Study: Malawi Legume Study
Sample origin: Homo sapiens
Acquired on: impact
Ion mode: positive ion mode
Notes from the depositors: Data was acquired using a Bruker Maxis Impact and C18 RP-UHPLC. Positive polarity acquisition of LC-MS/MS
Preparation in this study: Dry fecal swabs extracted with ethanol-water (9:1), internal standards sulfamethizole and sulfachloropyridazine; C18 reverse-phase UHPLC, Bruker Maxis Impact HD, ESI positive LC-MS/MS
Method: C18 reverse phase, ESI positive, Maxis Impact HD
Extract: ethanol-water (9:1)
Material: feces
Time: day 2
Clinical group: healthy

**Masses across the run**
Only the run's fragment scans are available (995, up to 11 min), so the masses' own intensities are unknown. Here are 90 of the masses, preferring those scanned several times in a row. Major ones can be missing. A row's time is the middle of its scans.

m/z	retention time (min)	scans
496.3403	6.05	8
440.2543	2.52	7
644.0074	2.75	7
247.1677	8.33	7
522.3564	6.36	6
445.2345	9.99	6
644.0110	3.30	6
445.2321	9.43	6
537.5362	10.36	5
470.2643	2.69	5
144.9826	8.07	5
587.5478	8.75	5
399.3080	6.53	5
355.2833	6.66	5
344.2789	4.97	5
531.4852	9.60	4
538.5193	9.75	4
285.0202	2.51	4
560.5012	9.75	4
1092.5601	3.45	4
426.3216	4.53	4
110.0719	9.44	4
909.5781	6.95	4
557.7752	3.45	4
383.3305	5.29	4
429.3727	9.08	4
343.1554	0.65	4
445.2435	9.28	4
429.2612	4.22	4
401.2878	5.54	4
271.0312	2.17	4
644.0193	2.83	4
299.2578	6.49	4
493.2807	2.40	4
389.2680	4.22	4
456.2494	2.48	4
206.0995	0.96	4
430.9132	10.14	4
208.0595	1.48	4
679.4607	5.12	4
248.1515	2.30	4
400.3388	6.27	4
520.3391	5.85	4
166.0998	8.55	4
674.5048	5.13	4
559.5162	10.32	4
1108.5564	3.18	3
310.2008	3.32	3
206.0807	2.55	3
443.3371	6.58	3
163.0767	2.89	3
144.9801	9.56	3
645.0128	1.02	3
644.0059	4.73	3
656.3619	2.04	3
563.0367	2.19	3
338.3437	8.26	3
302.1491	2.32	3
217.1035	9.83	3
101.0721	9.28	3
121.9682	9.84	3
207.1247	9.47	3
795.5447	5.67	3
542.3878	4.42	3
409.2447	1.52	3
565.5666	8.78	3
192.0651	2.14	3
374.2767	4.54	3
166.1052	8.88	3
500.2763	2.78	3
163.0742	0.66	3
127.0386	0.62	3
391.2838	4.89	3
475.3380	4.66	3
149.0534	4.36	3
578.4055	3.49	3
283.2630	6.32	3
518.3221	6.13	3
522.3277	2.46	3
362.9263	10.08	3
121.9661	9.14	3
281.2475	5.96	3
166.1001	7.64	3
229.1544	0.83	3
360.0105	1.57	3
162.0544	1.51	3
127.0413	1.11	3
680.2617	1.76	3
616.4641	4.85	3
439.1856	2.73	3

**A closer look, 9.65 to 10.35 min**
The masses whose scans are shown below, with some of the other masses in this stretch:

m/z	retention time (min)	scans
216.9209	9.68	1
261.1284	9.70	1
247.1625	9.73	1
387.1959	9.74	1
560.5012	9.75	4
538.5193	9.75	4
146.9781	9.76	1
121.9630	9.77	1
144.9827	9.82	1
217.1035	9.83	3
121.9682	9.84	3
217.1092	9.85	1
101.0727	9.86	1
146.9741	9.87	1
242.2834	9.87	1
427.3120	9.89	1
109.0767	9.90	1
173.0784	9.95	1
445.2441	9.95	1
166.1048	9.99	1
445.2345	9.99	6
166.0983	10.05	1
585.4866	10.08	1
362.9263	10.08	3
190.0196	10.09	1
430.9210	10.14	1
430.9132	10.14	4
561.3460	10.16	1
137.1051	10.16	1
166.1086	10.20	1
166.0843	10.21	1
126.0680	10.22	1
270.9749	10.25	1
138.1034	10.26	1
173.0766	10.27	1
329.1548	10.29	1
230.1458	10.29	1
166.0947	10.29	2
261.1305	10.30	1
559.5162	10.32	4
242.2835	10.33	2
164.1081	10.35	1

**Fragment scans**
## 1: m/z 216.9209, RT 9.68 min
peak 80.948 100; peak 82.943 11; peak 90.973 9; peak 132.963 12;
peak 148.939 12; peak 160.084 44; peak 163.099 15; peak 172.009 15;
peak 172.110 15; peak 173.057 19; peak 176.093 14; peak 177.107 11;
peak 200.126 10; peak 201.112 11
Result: Ion formula probably C5H4Cl3O3+. This scan alone may not settle the call.

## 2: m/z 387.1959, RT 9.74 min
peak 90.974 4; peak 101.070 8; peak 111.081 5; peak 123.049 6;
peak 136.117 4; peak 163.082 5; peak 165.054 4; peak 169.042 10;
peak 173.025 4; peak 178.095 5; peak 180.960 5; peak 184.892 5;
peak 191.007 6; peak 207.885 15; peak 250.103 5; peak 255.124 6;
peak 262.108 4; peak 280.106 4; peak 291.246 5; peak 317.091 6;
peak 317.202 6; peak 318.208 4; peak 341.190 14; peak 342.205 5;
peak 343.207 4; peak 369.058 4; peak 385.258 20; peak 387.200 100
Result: Mass differences fit CO2 to 343.207, CH2O2 to 341.190. Low-mass fragments fit 101.070 C4H9N2O+. No formula scored well. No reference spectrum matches.

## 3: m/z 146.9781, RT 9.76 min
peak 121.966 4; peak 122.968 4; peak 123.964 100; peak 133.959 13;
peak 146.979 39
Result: Reads as inorganic or metal-containing ion.

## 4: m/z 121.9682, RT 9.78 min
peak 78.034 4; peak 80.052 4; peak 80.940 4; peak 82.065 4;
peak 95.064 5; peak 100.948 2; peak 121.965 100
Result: Reads as inorganic or metal-containing ion. This scan alone may not settle the call.

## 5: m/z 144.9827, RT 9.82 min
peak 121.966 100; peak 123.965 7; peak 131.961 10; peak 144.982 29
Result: Reads as inorganic or metal-containing ion.

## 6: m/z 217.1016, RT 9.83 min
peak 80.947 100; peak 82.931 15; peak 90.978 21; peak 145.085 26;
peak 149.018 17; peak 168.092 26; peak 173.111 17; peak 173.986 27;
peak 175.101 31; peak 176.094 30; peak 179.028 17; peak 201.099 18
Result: Reads as inorganic or metal-containing ion. This scan alone may not settle the call.

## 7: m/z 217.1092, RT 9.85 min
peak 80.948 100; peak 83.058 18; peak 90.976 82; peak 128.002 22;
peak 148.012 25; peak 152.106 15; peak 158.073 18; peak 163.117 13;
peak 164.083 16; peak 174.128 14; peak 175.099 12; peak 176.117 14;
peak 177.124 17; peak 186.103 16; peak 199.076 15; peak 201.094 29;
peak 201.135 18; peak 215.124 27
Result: Reads as inorganic or metal-containing ion. This scan alone may not settle the call.

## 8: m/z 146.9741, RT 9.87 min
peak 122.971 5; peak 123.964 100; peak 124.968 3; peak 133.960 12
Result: Reads as inorganic or metal-containing ion.

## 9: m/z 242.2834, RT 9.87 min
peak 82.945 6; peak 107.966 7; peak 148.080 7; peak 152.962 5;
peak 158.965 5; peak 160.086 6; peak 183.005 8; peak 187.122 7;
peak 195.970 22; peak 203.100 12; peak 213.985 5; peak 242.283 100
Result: Ion formula probably C16H36N+.

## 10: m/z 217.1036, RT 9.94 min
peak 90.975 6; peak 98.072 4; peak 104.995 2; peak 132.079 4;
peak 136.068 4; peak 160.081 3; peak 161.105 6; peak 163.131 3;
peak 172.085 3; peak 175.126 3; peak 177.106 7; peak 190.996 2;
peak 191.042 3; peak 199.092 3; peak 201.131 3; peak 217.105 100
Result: Reads as inorganic or metal-containing ion. This scan alone may not settle the call.

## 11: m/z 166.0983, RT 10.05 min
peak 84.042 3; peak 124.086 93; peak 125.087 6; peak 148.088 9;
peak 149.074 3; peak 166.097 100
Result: Ion C8H12N3O+, likely [M+H]+ of C8H11N3O; structure open.
Ranked candidates for C8H11N3O [M+H]+:
  N-(2,4-diaminophenyl)acetamide, CC(=O)Nc1ccc(N)cc1N: 6%
  CC(=O)Nc1ccc(C)c(N)n1 (in silico): 5%
  CC(=O)Nc1nc(N)ccc1C (in silico): 4%
  CC(=O)Nc1cc(C)cc(N)n1 (in silico): 4%
  not listed: 81%
Peaks:
  124.086 C6H10N3+
  166.097 C8H12N3O+ (precursor)

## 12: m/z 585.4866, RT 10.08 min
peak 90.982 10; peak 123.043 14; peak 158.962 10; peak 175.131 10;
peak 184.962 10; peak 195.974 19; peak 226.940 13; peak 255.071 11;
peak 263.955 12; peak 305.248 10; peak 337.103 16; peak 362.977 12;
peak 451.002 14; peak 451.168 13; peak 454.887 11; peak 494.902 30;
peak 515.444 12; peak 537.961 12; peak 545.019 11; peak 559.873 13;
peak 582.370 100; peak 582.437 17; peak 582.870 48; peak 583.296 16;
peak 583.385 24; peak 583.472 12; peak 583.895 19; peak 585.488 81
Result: Ion formula probably C36H66NaO4+. This scan alone may not settle the call. Some main peaks are unassigned, so the spectrum may be mixed.

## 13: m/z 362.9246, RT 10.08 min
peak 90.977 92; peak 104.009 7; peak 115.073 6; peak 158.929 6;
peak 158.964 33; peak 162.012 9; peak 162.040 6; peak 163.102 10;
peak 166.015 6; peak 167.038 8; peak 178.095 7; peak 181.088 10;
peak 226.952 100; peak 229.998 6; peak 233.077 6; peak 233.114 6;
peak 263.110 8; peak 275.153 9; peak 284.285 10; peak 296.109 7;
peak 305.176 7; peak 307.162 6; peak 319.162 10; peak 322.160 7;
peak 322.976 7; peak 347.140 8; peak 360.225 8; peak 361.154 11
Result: Reads as salt cluster ion.

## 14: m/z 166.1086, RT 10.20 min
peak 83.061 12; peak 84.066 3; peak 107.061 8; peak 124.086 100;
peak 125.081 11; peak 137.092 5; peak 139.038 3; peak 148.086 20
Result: Ion formula probably C7H12N5+. This spectrum alone may not be enough to confirm it.
Ranked candidates for C7H11N5 [M+H]+:
  2-(4,6-dimethylpyrimidin-2-yl)guanidine, Cc1cc(C)nc(N=C(N)N)n1: 12%
  2-(2,6-dimethylpyrimidin-4-yl)guanidine, Cc1cc(N=C(N)N)nc(C)n1: 4%
  not listed: 84%
Peaks:
  83.061 C4H7N2+
  107.061 C6H7N2+
  124.086 C6H10N3+

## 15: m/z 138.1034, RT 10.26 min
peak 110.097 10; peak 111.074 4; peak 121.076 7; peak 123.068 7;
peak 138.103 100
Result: Ion C7H12N3+, likely [M+H]+ of C7H11N3; structure open.

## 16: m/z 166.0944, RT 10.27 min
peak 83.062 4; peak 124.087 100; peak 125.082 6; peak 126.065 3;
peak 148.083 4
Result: Ion formula probably C10H13O2+. What was isolated is the M+1 isotope of that ion.

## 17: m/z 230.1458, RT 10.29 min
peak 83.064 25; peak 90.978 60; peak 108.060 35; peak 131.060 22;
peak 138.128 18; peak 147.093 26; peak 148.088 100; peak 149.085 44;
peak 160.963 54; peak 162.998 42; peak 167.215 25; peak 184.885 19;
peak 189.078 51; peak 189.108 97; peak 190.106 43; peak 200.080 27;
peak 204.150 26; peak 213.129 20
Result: No formula scored well. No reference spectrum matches.

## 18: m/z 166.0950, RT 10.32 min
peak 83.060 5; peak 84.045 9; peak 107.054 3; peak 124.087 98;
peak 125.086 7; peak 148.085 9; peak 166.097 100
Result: Low-mass fragments fit 84.045 C4H6NO+. Ranked ion formulas (unconfirmed): C6H13N3NaO+ 0.18. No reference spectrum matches.

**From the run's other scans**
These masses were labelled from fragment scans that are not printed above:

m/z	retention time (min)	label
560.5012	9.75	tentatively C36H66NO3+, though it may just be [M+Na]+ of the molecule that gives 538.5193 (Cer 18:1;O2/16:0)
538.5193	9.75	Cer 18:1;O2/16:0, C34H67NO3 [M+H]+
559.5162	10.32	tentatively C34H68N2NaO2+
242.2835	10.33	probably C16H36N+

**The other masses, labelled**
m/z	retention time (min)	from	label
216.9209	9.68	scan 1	tentatively C5H4Cl3O3+
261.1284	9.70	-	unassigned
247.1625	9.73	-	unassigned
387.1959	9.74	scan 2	unassigned
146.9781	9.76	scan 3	probably an inorganic or metal-containing ion
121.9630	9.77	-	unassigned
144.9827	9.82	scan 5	probably an inorganic or metal-containing ion
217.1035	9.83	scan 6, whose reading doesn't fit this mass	unassigned
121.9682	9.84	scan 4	probably an inorganic or metal-containing ion
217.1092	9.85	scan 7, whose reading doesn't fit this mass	unassigned
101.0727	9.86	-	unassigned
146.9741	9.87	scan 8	probably an inorganic or metal-containing ion
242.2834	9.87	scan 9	tentatively C16H36N+
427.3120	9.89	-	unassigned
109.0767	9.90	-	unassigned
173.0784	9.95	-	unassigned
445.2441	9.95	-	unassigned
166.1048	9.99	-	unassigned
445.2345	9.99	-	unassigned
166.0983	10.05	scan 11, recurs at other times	probably C8H11N3O [M+H]+ (perhaps background, or a peak's tail)
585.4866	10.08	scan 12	tentatively C36H66NaO4+ (the spectrum may be mixed)
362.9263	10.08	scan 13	probably a salt cluster ion
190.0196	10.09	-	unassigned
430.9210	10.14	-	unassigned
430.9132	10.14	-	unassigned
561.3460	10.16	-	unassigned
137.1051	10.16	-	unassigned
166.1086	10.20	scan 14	tentatively C7H12N5+
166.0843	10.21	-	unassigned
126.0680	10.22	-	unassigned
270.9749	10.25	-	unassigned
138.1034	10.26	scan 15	probably C7H11N3 [M+H]+
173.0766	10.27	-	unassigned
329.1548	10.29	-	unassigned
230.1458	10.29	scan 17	unassigned
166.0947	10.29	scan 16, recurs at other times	perhaps an isotope peak of C10H13O2+ (perhaps background, or a peak's tail)
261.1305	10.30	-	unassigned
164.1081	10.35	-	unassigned